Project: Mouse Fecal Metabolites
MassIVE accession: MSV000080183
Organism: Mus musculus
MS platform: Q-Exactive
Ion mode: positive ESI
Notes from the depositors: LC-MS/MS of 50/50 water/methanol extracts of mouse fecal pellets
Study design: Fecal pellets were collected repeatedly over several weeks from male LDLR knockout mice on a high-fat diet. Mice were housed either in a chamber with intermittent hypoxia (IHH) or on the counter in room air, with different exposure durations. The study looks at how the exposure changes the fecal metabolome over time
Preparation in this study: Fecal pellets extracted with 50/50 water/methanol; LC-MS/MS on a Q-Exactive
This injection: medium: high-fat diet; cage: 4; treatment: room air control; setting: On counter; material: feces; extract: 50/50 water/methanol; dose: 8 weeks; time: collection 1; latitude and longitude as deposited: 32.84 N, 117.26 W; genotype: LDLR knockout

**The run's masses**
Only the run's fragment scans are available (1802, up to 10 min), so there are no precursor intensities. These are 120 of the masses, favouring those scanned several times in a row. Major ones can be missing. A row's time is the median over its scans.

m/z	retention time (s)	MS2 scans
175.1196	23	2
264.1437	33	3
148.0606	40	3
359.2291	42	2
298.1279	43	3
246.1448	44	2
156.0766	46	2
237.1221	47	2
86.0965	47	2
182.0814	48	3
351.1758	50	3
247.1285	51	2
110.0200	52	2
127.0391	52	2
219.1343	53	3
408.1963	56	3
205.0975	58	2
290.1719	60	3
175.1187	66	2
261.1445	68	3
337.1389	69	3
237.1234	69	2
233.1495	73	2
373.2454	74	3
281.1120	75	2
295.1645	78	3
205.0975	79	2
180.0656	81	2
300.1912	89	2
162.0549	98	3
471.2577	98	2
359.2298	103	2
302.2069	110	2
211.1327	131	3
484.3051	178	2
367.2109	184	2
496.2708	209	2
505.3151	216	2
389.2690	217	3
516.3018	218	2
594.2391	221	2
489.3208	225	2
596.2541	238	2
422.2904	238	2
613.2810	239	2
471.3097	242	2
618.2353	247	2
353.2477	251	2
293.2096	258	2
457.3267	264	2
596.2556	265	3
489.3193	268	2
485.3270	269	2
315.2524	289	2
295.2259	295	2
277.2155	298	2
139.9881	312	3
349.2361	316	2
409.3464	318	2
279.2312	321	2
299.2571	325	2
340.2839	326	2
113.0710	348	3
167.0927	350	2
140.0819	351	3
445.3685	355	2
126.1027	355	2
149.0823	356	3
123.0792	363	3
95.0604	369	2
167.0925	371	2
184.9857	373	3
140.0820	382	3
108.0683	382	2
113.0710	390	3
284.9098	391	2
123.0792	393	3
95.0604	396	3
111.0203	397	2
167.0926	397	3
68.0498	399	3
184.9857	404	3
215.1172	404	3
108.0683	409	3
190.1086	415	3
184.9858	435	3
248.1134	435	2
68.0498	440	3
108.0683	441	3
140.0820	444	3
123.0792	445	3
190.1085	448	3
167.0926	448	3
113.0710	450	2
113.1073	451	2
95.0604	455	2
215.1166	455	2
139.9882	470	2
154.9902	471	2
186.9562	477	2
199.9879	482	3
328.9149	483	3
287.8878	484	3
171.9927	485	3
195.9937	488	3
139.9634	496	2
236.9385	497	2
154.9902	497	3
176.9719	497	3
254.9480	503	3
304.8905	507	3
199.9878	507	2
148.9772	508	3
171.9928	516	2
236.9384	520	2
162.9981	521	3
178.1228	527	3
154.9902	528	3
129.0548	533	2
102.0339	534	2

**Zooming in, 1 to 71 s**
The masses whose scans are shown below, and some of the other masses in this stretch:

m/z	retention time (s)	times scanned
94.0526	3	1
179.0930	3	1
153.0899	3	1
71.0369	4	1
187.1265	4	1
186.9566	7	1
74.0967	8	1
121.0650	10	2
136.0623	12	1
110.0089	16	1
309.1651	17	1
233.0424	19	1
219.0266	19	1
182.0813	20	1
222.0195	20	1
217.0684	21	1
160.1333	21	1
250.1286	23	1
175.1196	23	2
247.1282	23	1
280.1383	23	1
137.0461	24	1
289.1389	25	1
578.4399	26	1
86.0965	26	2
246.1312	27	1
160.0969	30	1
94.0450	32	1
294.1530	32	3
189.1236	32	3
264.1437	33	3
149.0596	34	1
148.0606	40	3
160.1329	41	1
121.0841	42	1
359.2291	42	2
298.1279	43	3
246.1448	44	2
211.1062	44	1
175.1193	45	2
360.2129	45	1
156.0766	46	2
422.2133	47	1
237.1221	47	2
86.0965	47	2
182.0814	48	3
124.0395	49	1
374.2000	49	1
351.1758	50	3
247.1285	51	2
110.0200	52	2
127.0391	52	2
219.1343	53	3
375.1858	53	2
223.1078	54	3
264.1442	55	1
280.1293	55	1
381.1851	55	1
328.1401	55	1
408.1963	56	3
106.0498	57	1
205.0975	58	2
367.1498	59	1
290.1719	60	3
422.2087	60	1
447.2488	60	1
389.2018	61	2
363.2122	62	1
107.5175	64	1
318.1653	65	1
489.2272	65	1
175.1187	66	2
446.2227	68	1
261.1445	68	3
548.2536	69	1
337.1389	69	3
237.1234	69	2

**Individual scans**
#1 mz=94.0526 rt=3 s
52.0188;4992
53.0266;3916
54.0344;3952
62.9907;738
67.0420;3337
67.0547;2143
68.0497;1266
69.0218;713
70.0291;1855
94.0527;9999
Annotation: Neutral losses: HCN to 67.0420. Low-mass fragments fit 54.0344 C3H4N+, 52.0188 C3H2N+.

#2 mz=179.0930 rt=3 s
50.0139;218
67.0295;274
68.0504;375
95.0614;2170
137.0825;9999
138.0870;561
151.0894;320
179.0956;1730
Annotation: Ion C8H11N4O+, likely [M+H]+ of C8H10N4O; structure open. A better scan would help confirm this.
Assigned peaks: 95.0614 = C5H7N2+ (loss of C3H4N2O); 137.0825 = C6H9N4+ (loss of C2H2O)

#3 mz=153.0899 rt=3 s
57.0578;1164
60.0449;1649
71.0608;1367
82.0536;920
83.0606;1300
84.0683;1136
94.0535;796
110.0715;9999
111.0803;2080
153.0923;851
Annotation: Best ion formula, uncertain: C9H13O2+.
Assigned peaks: 111.0803 = C7H11O+ (loss of C2H2O); 153.0923 = C9H13O2+ precursor
Ranked candidates for C9H12O2 [M+H]+: 18% 3,5-Dimethoxytoluene, COc1cc(C)cc(OC)c1; 7% Trimethylhydroquinone, Cc1cc(O)c(C)c(C)c1O; 7% 4-methyl-2-propylcyclopent-4-ene-1,3-dione, CCCC1C(=O)C=C(C)C1=O; 5% 1-(5-methoxycyclohexa-1,4-dien-1-yl)ethanone, COC1=CCC=C(C(C)=O)C1; 63% something else

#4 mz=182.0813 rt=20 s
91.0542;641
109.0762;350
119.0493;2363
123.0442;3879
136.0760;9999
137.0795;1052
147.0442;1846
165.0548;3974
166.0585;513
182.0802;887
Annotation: Neutral formula C9H11NO3 ([M+H]+); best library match Tyrosine, SMILES NC(Cc1ccc(O)cc1)C(=O)O. Class: Organic acids and derivatives > Carboxylic acids and derivatives.
Assigned peaks: 91.0542 = C7H7+ (loss of C2H5NO3); 119.0493 = C8H7O+ (loss of CH5NO2); 123.0442 = C7H7O2+ (loss of C2H5NO); 136.0760 = C8H10NO+ (loss of CH2O2); 147.0442 = C9H7O2+ (loss of H2O + NH3); 165.0548 = C9H9O3+ (loss of NH3); 182.0802 = C9H12NO3+ precursor

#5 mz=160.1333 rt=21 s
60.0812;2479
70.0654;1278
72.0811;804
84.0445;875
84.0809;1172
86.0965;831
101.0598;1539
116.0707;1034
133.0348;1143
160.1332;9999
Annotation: Composition C8H18NO2+; not identified further.
Assigned peaks: 60.0812 = C3H10N+; 70.0654 = C4H8N+ (loss of C4H10O2); 72.0811 = C4H10N+ (loss of C4H8O2); 84.0445 = C4H6NO+; 84.0809 = C5H10N+ (loss of C3H8O2); 86.0965 = C5H12N+ (loss of C3H6O2); 101.0598 = C5H9O2+ (loss of C3H9N); 116.0707 = C5H10NO2+ (loss of C3H8); 160.1332 = C8H18NO2+ precursor

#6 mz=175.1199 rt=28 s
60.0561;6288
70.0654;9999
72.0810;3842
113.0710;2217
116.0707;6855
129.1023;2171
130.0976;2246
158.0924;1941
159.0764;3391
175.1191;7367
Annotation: Level 3: C6H14N4O2 | [M+H]+ | Arginine or isomer | N=C(N)NCCCC(N)C(=O)O. Belongs to Organic acids and derivatives > Carboxylic acids and derivatives.
Assigned peaks: 70.0654 = C4H8N+; 72.0810 = C4H10N+; 113.0710 = C5H9N2O+ (loss of CH6N2O); 116.0707 = C5H10NO2+ (loss of CH5N3); 130.0976 = C5H12N3O+ (loss of CH3NO); 158.0924 = C6H12N3O2+ (loss of NH3); 175.1191 = C6H15N4O2+ precursor

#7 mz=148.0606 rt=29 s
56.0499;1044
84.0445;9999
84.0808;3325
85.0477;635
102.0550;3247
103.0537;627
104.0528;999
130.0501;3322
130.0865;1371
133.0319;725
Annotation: C5H9NO4, seen as [M+H]+; assigned to glutamic acid, NC(CCC(=O)O)C(=O)O. Likely class: Carboxylic acids and derivatives.
Assigned peaks: 56.0499 = C3H6N+ (loss of C2H4O4); 84.0445 = C4H6NO+ (loss of CH2O2 + H2O); 102.0550 = C4H8NO2+ (loss of CH2O2); 130.0501 = C5H8NO3+ (loss of H2O)
Ranked candidates for C5H9NO4 [M+H]+: 99% glutamic acid, NC(CCC(=O)O)C(=O)O; 1% something else

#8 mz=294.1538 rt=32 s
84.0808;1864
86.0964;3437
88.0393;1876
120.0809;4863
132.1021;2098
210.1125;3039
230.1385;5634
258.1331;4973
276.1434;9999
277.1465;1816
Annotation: Ion C12H24NO7+, likely [M+H]+ of C12H23NO7; structure open. Likely class: Carboxylic acids and derivatives.
Assigned peaks: 84.0808 = C5H10N+; 86.0964 = C5H12N+; 88.0393 = C3H6NO2+; 120.0809 = C8H10N+; 132.1021 = C6H14NO2+; 210.1125 = C11H16NO3+; 230.1385 = C11H20NO4+ (loss of CH2O2 + H2O); 258.1331 = C12H20NO5+ (loss of 2 H2O); 276.1434 = C12H22NO6+ (loss of H2O)
Ranked candidates for C12H23NO7 [M+H]+: 7% CC(C)CC(NC(C=O)C(O)C(O)C(O)CO)C(=O)O; 6% CC(C)CC(NCC(=O)C(O)C(O)C(O)CO)C(=O)O; 87% something else

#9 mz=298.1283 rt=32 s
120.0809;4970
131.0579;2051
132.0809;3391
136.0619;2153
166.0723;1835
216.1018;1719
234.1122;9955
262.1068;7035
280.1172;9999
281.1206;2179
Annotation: Ion C14H20NO6+, likely [M+H]+ of C14H19NO6; structure open. Likely class: Carboxylic acids and derivatives.
Assigned peaks: 120.0809 = C8H10N+; 132.0809 = C9H10N+; 136.0619 = C4H10NO4+; 166.0723 = C5H12NO5+; 216.1018 = C13H14NO2+; 234.1122 = C13H16NO3+ (loss of CH2O2 + H2O); 262.1068 = C14H16NO4+ (loss of 2 H2O); 280.1172 = C14H18NO5+ (loss of H2O)
Ranked candidates for C14H19NO6 [M+H]+: 24% O=C(O)C(Cc1ccccc1)NCC1(O)OCC(O)C1O; 19% O=C(O)C(Cc1ccccc1)NCC(=O)C(O)C(O)CO; 57% something else

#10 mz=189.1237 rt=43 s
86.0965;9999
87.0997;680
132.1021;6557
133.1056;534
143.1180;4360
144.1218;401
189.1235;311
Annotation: Composition C8H17N2O3+; not identified further. Likely class: Carboxylic acids and derivatives.
Assigned peaks: 86.0965 = C5H12N+; 132.1021 = C6H14NO2+ (loss of C2H3NO); 143.1180 = C7H15N2O+ (loss of CH2O2); 189.1235 = C8H17N2O3+ precursor

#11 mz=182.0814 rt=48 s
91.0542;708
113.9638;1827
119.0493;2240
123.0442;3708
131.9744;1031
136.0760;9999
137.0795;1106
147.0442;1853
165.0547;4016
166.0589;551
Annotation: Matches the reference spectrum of Tyrosine. Formula C9H11NO3, ion [M+H]+, structure NC(Cc1ccc(O)cc1)C(=O)O. (Carboxylic acids and derivatives).
Assigned peaks: 91.0542 = C7H7+ (loss of C2H5NO3); 119.0493 = C8H7O+ (loss of CH5NO2); 123.0442 = C7H7O2+ (loss of C2H5NO); 136.0760 = C8H10NO+ (loss of CH2O2); 147.0442 = C9H7O2+ (loss of H2O + NH3); 165.0547 = C9H9O3+ (loss of NH3)

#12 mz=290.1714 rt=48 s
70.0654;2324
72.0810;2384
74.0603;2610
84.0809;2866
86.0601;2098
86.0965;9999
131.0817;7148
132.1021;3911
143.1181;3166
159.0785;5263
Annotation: Ion C12H24N3O5+, likely [M+H]+ of C12H23N3O5; structure open. Likely class: Carboxylic acids and derivatives.
Assigned peaks: 70.0654 = C4H8N+; 72.0810 = C4H10N+; 74.0603 = C3H8NO+; 84.0809 = C5H10N+; 86.0601 = C4H8NO+; 86.0965 = C5H12N+; 131.0817 = C5H11N2O2+; 132.1021 = C6H14NO2+; 143.1181 = C7H15N2O+
Ranked candidates for C12H23N3O5 [M+H]+: 29% Thr-Gly-Leu, CC(C)CC(NC(=O)CNC(=O)C(N)C(C)O)C(=O)O; 13% Thr-Gly-Ile, CCC(C)C(NC(=O)CNC(=O)C(N)C(C)O)C(=O)O; 58% something else

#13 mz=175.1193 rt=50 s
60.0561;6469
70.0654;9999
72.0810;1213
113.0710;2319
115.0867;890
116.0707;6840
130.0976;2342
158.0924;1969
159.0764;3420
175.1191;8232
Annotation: [M+H]+, C6H14N4O2, N=C(N)NCCCC(N)C(=O)O, Arginine [level 2] Isomers are not excluded. Class: Organic acids and derivatives / Carboxylic acids and derivatives.
Assigned peaks: 70.0654 = C4H8N+; 72.0810 = C4H10N+; 113.0710 = C5H9N2O+ (loss of CH6N2O); 115.0867 = C5H11N2O+ (loss of CH4N2O); 116.0707 = C5H10NO2+ (piece *CCCC(N)C(=O)O); 130.0976 = C5H12N3O+ (loss of CH3NO); 158.0924 = C6H12N3O2+ (loss of NH3); 175.1191 = C6H15N4O2+ precursor

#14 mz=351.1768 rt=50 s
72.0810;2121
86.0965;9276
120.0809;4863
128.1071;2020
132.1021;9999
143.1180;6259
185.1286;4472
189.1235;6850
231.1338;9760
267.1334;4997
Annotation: Ion C14H27N2O8+, likely [M+H]+ of C14H26N2O8; structure open. Likely class: Carboxylic acids and derivatives.
Assigned peaks: 72.0810 = C4H10N+; 86.0965 = C5H12N+; 120.0809 = C8H10N+; 128.1071 = C7H14NO+; 132.1021 = C6H14NO2+; 143.1180 = C7H15N2O+; 185.1286 = C9H17N2O2+; 189.1235 = C8H17N2O3+; 231.1338 = C10H19N2O4+; 267.1334 = C13H19N2O4+

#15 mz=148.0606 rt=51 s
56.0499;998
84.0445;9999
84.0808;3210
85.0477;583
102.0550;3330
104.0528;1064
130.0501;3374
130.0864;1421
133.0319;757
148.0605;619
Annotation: C5H9NO4, seen as [M+H]+; assigned to glutamic acid, NC(CCC(=O)O)C(=O)O. Likely class: Carboxylic acids and derivatives.
Assigned peaks: 56.0499 = C3H6N+ (loss of C2H4O4); 84.0445 = C4H6NO+ (loss of CH2O2 + H2O); 102.0550 = C4H8NO2+ (loss of CH2O2); 130.0501 = C5H8NO3+ (loss of H2O); 148.0605 = C5H10NO4+ precursor
Ranked candidates for C5H9NO4 [M+H]+: 99% glutamic acid, NC(CCC(=O)O)C(=O)O; 1% something else

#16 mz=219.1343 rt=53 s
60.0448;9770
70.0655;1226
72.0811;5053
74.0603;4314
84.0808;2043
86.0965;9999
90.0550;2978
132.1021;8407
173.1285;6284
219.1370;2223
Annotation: Composition C9H19N2O4+; not identified further. Likely class: Carboxylic acids and derivatives. May be an in-source fragment.
Assigned peaks: 60.0448 = C2H6NO+; 70.0655 = C4H8N+; 72.0811 = C4H10N+; 74.0603 = C3H8NO+; 84.0808 = C5H10N+; 86.0965 = C5H12N+; 90.0550 = C3H8NO2+; 132.1021 = C6H14NO2+ (loss of C3H5NO2); 173.1285 = C8H17N2O2+ (loss of CH2O2)

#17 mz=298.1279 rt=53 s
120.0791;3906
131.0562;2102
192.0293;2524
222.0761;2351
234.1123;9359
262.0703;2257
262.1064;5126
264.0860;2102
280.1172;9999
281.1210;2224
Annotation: Ion C14H20NO6+, likely [M+H]+ of C14H19NO6; structure open. Likely class: Carboxylic acids and derivatives.
Assigned peaks: 222.0761 = C11H12NO4+ (loss of C3H8O2); 234.1123 = C13H16NO3+ (loss of CH2O2 + H2O); 262.1064 = C14H16NO4+ (loss of 2 H2O); 264.0860 = C13H14NO5+; 280.1172 = C14H18NO5+ (loss of H2O)
Ranked candidates for C14H19NO6 [M+H]+: 24% O=C(O)C(Cc1ccccc1)NCC1(O)OCC(O)C1O; 19% O=C(O)C(Cc1ccccc1)NCC(=O)C(O)C(O)CO; 57% something else

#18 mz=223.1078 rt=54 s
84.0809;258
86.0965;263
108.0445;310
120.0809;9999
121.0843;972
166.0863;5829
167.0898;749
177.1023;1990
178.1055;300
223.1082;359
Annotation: [M+H]+, C11H14N2O3, NCC(=O)NC(Cc1ccccc1)C(=O)O, Glycyl-L-phenylalanine [level 2]. Belongs to Organic acids and derivatives > Carboxylic acids and derivatives.
Assigned peaks: 120.0809 = C8H10N+ phenylalanine immonium; 166.0863 = C9H12NO2+ (piece *NC(Cc1ccccc1)C(=O)O); 177.1023 = C10H13N2O+ (loss of CH2O2); 223.1082 = C11H15N2O3+ precursor

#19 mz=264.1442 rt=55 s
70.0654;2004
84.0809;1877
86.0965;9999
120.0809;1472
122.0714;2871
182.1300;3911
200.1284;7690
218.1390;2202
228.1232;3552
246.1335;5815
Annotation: Ion C11H22NO6+, likely [M+H]+ of C11H21NO6; structure open.
Assigned peaks: 70.0654 = C4H8N+; 84.0809 = C5H10N+; 86.0965 = C5H12N+; 120.0809 = C8H10N+; 200.1284 = C10H18NO3+ (loss of CH2O2 + H2O); 218.1390 = C10H20NO4+ (loss of CH2O2); 228.1232 = C11H18NO4+ (loss of 2 H2O); 246.1335 = C11H20NO5+ (loss of H2O)
Ranked candidates for C11H21NO6 [M+H]+: 7% CCC(C)C(N)C(=O)OCC(O)C(O)C(O)C=O; 4% CCC(C)C(NC(=O)C(O)C(O)C(C)O)C(=O)O (in silico); 89% something else

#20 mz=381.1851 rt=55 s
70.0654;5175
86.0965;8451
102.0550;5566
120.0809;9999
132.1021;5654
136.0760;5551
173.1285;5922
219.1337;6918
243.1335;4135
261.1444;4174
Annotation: Ion C15H29N2O9+, likely [M+H]+ of C15H28N2O9; structure open. Likely class: Carboxylic acids and derivatives.
Assigned peaks: 70.0654 = C4H8N+; 86.0965 = C5H12N+; 102.0550 = C4H8NO2+; 120.0809 = C8H10N+; 132.1021 = C6H14NO2+; 136.0760 = C8H10NO+; 173.1285 = C8H17N2O2+; 219.1337 = C9H19N2O4+; 243.1335 = C11H19N2O4+; 261.1444 = C11H21N2O5+

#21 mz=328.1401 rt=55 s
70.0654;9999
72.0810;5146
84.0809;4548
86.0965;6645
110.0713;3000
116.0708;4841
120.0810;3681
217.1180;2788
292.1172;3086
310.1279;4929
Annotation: Ion C15H22NO7+, likely [M+H]+ of C15H21NO7; structure open.
Assigned peaks: 70.0654 = C4H8N+; 72.0810 = C4H10N+; 84.0809 = C5H10N+; 86.0965 = C5H12N+; 116.0708 = C5H10NO2+; 120.0810 = C8H10N+; 292.1172 = C15H18NO5+ (loss of 2 H2O); 310.1279 = C15H20NO6+ (loss of H2O)

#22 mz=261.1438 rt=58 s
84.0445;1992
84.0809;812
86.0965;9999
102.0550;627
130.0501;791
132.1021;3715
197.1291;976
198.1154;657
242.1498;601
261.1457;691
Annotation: Tentative: gamma-Glutamylleucine (C11H20N2O5, [M+H]+), CC(C)CC(NC(=O)CCC(N)C(=O)O)C(=O)O, or a close isomer. The spectrum does not separate it from Leu-Glu (CC(C)CC(N)C(=O)NC(CCC(=O)O)C(=O)O). Compound class: Organic acids and derivatives > Carboxylic acids and derivatives.
Assigned peaks: 84.0445 = C4H6NO+; 86.0965 = C5H12N+; 102.0550 = C4H8NO2+; 130.0501 = C5H8NO3+; 132.1021 = C6H14NO2+; 261.1457 = C11H21N2O5+ precursor

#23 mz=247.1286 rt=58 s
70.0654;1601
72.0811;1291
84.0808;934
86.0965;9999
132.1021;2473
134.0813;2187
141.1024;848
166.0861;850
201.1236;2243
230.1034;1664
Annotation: Ion C10H19N2O5+, likely [M+H]+ of C10H18N2O5; structure open. Likely class: Carboxylic acids and derivatives.
Assigned peaks: 70.0654 = C4H8N+; 72.0811 = C4H10N+; 84.0808 = C5H10N+; 86.0965 = C5H12N+; 132.1021 = C6H14NO2+; 134.0813 = C5H12NO3+; 141.1024 = C7H13N2O+; 166.0861 = C9H12NO2+; 201.1236 = C9H17N2O3+ (loss of CH2O2); 230.1034 = C10H16NO5+ (loss of NH3)
Ranked candidates for C10H18N2O5 [M+H]+: 34% Asp-Ile, CCC(C)C(NC(=O)C(N)CC(=O)O)C(=O)O; 11% aspartylleucine, CC(C)CC(NC(=O)C(N)CC(=O)O)C(=O)O; 55% something else

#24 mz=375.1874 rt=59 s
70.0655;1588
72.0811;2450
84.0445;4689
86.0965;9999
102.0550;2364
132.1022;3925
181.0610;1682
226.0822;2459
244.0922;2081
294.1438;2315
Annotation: Ion C15H27N4O7+, likely [M+H]+ of C15H26N4O7; structure open.
Assigned peaks: 70.0655 = C4H8N+; 72.0811 = C4H10N+; 84.0445 = C4H6NO+; 86.0965 = C5H12N+; 102.0550 = C4H8NO2+; 132.1022 = C6H14NO2+; 181.0610 = C8H9N2O3+; 226.0822 = C9H12N3O4+; 244.0922 = C9H14N3O5+; 294.1438 = C14H20N3O4+
Ranked candidates for C15H26N4O7 [M+H]+: 9% Asn-Glu-Ile, CCC(C)C(NC(=O)C(CCC(=O)O)NC(=O)C(N)CC(N)=O)C(=O)O; 6% Asn-Glu-Leu, CC(C)CC(NC(=O)C(CCC(=O)O)NC(=O)C(N)CC(N)=O)C(=O)O; 85% something else

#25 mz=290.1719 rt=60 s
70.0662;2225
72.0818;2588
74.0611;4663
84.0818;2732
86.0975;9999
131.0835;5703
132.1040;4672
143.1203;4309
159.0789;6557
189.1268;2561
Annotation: Ion C12H24N3O5+, likely [M+H]+ of C12H23N3O5; structure open. Likely class: Carboxylic acids and derivatives.
Assigned peaks: 70.0662 = C4H8N+; 72.0818 = C4H10N+; 74.0611 = C3H8NO+; 84.0818 = C5H10N+; 86.0975 = C5H12N+
Ranked candidates for C12H23N3O5 [M+H]+: 29% Thr-Gly-Leu, CC(C)CC(NC(=O)CNC(=O)C(N)C(C)O)C(=O)O; 13% Thr-Gly-Ile, CCC(C)C(NC(=O)CNC(=O)C(N)C(C)O)C(=O)O; 58% something else

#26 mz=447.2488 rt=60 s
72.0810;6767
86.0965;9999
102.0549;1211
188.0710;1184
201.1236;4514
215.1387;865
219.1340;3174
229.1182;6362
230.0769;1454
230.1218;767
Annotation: Ion C19H35N4O8+, likely [M+H]+ of C19H34N4O8; structure open. Likely class: Polypeptides.
Assigned peaks: 72.0810 = C4H10N+; 86.0965 = C5H12N+; 102.0549 = C4H8NO2+; 188.0710 = C11H10NO2+; 201.1236 = C9H17N2O3+; 215.1387 = C10H19N2O3+; 219.1340 = C9H19N2O4+; 229.1182 = C10H17N2O4+; 230.0769 = C8H12N3O5+
Ranked candidates for C19H34N4O8 [M+H]+: 16% CCC(C)C(NC(=O)C(CCC(=O)O)NC(=O)C(N)C(C)C)C(=O)NC(CO)C(=O)O (in silico); 84% something else

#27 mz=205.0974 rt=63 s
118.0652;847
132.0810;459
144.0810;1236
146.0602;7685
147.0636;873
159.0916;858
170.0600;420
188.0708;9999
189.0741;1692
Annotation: Putatively Tryptophan (C11H12N2O2, [M+H]+): NC(Cc1c[nH]c2ccccc12)C(=O)O The isomer O=C(O)CNCc1c[nH]c2ccccc12 fits about as well. Belongs to Organoheterocyclic compounds / Indoles and derivatives.
Assigned peaks: 118.0652 = C8H8N+ (loss of C3H5NO2); 132.0810 = C9H10N+ (loss of C2H3NO2); 144.0810 = C10H10N+ (loss of CH3NO2); 146.0602 = C9H8NO+ (loss of C2H5NO); 159.0916 = C10H11N2+ (loss of CH2O2); 170.0600 = C11H8NO+ (loss of H2O + NH3); 188.0708 = C11H10NO2+ (loss of NH3)

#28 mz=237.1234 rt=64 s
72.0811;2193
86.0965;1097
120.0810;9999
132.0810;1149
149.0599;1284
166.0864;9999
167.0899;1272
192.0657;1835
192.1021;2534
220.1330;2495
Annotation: Composition C12H17N2O3+; not identified further. Likely class: Carboxylic acids and derivatives.
Assigned peaks: 72.0811 = C4H10N+; 86.0965 = C5H12N+; 120.0810 = C8H10N+; 132.0810 = C9H10N+; 149.0599 = C9H9O2+ (loss of C3H8N2O); 166.0864 = C9H12NO2+ (loss of C3H5NO); 192.0657 = C10H10NO3+ (loss of C2H7N); 192.1021 = C11H14NO2+ (loss of CH3NO)
Ranked candidates for C12H16N2O3 [M+H]+: 29% Ala-phe, CC(N)C(=O)NC(Cc1ccccc1)C(=O)O; 8% 2-(ethylcarbamoylamino)-3-phenylpropanoic acid, CCNC(=O)NC(Cc1ccccc1)C(=O)O; 3% beta-Ala-Phe, NCCC(=O)NC(Cc1ccccc1)C(=O)O; 60% something else

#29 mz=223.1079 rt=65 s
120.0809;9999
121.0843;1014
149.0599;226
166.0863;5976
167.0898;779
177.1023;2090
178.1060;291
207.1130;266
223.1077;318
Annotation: [M+H]+, C11H14N2O3, NCC(=O)NC(Cc1ccccc1)C(=O)O, Glycyl-L-phenylalanine [level 2]. Class: Carboxylic acids and derivatives.
Assigned peaks: 120.0809 = C8H10N+ phenylalanine immonium; 149.0599 = C9H9O2+ (piece *C(Cc1ccccc1)C(=O)O); 166.0863 = C9H12NO2+ (piece *NC(Cc1ccccc1)C(=O)O); 177.1023 = C10H13N2O+ (loss of CH2O2); 223.1077 = C11H15N2O3+ precursor

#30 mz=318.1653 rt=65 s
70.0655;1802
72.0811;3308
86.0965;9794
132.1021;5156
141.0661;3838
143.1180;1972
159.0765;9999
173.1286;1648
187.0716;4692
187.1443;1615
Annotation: Ion C13H24N3O6+, likely [M+H]+ of C13H23N3O6; structure open.
Assigned peaks: 70.0655 = C4H8N+; 72.0811 = C4H10N+; 86.0965 = C5H12N+; 132.1021 = C6H14NO2+; 141.0661 = C6H9N2O2+; 143.1180 = C7H15N2O+; 159.0765 = C6H11N2O3+; 173.1286 = C8H17N2O2+; 187.0716 = C7H11N2O4+; 187.1443 = C9H19N2O2+

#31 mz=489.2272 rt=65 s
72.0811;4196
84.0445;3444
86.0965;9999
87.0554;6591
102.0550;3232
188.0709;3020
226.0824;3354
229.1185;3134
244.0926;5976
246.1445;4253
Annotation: Tentatively CCC(C)C(NC(=O)C(CC(N)=O)NC(=O)C(CCC(=O)O)NC(=O)C(N)CC(N)=O)C(=O)O or a related isomer (C19H32N6O9, [M+H]+). Likely class: Polypeptides.
Assigned peaks: 72.0811 = C4H10N+; 84.0445 = C4H6NO+; 86.0965 = C5H12N+; 87.0554 = C3H7N2O+; 102.0550 = C4H8NO2+; 188.0709 = C11H10NO2+; 226.0824 = C9H12N3O4+; 244.0926 = C9H14N3O5+; 246.1445 = C10H20N3O4+
Ranked candidates for C19H32N6O9 [M+H]+: 19% CCC(C)C(NC(=O)C(CC(N)=O)NC(=O)C(CCC(=O)O)NC(=O)C(N)CC(N)=O)C(=O)O; 5% CC(C)CC(NC(=O)C(CC(N)=O)NC(=O)C(CCC(=O)O)NC(=O)C(N)CC(N)=O)C(=O)O (in silico); 76% something else

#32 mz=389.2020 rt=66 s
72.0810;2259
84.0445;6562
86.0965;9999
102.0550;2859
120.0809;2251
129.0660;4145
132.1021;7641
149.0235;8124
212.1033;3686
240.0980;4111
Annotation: Ion C16H29N4O7+, likely [M+H]+ of C16H28N4O7; structure open.
Assigned peaks: 72.0810 = C4H10N+; 84.0445 = C4H6NO+; 86.0965 = C5H12N+; 102.0550 = C4H8NO2+; 120.0809 = C8H10N+; 129.0660 = C5H9N2O2+; 132.1021 = C6H14NO2+; 149.0235 = C8H5O3+; 212.1033 = C9H14N3O3+; 240.0980 = C10H14N3O4+
Ranked candidates for C16H28N4O7 [M+H]+: 18% Glu-Gln-Leu, CC(C)CC(NC(=O)C(CCC(N)=O)NC(=O)C(N)CCC(=O)O)C(=O)O; 6% Gln-Glu-Leu, CC(C)CC(NC(=O)C(CCC(=O)O)NC(=O)C(N)CCC(N)=O)C(=O)O; 4% Glu-Gln-Ile, CCC(C)C(NC(=O)C(CCC(N)=O)NC(=O)C(N)CCC(=O)O)C(=O)O; 72% something else

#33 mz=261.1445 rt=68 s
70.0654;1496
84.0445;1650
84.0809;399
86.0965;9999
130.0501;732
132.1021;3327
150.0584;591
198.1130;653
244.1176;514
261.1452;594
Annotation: Formula C11H20N2O5, ion [M+H]+. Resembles gamma-Glutamylleucine (CC(C)CC(NC(=O)CCC(N)C(=O)O)C(=O)O) but not peak for peak; possibly an isomer. Belongs to Carboxylic acids and derivatives.
Assigned peaks: 84.0445 = C4H6NO+; 86.0965 = C5H12N+; 130.0501 = C5H8NO3+; 132.1021 = C6H14NO2+; 198.1130 = C10H16NO3+ (loss of CH5NO2); 244.1176 = C11H18NO5+ (loss of NH3); 261.1452 = C11H21N2O5+ precursor

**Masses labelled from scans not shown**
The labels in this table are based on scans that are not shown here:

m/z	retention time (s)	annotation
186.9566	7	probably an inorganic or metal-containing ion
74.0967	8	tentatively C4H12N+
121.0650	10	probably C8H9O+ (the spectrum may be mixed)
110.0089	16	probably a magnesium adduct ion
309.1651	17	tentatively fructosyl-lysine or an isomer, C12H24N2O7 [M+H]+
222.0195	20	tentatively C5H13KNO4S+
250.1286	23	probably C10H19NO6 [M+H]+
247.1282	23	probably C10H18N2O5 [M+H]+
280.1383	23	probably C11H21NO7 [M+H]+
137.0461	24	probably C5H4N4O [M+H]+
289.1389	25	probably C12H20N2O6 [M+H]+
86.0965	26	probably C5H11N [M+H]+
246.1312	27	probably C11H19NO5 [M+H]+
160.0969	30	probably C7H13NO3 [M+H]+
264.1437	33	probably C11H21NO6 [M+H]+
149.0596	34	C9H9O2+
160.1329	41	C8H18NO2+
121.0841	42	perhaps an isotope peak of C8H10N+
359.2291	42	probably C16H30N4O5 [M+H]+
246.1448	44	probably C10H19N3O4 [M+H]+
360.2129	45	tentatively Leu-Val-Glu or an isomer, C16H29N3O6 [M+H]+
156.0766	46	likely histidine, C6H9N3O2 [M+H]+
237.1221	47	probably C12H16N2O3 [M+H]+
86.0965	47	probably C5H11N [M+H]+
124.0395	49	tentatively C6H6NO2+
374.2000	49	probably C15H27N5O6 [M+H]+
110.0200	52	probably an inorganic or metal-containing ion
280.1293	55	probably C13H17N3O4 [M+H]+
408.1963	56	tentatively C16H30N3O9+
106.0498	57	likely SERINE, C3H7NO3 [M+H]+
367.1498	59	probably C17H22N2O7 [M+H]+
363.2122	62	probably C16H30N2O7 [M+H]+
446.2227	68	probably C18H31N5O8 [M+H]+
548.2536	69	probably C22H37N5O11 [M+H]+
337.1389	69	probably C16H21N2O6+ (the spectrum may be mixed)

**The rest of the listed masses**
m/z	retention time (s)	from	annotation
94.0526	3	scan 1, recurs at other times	unassigned (perhaps background, or a peak's tail)
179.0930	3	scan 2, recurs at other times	probably C8H10N4O [M+H]+ (perhaps background, or a peak's tail)
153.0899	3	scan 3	tentatively C9H13O2+
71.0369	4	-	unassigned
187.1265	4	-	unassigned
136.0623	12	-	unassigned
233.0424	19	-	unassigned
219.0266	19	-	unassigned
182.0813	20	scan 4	putatively Tyrosine, C9H11NO3 [M+H]+
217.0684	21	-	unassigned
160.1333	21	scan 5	C8H18NO2+
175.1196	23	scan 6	tentatively Arginine or an isomer, C6H14N4O2 [M+H]+
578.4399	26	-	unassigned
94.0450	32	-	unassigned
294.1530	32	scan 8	probably C12H23NO7 [M+H]+
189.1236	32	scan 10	C8H17N2O3+
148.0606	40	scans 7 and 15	glutamic acid, C5H9NO4 [M+H]+
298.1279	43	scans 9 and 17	probably C14H19NO6 [M+H]+
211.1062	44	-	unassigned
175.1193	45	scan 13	putatively Arginine, C6H14N4O2 [M+H]+
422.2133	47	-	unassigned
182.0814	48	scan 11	putatively Tyrosine, C9H11NO3 [M+H]+
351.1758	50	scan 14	probably C14H26N2O8 [M+H]+
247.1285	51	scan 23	probably C10H18N2O5 [M+H]+
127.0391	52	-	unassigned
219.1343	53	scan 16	C9H19N2O4+
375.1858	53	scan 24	probably C15H26N4O7 [M+H]+
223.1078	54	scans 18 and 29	putatively Glycyl-L-phenylalanine, C11H14N2O3 [M+H]+
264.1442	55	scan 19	probably C11H21NO6 [M+H]+
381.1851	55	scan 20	probably C15H28N2O9 [M+H]+
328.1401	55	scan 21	probably C15H21NO7 [M+H]+
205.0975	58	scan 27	putatively Tryptophan or an isomer, C11H12N2O2 [M+H]+
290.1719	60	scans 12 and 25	probably C12H23N3O5 [M+H]+
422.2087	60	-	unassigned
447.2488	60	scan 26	probably C19H34N4O8 [M+H]+
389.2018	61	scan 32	probably C16H28N4O7 [M+H]+
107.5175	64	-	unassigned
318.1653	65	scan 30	probably C13H23N3O6 [M+H]+
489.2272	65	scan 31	tentatively CCC(C)C(NC(=O)C(CC(N)=O)NC(=O)C(CCC(=O)O)NC(=O)C(N)CC(N)=O)C(=O)O or an isomer, C19H32N6O9 [M+H]+
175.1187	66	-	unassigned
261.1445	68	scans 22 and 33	tentatively gamma-Glutamylleucine or an isomer, C11H20N2O5 [M+H]+
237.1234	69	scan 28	C12H17N2O3+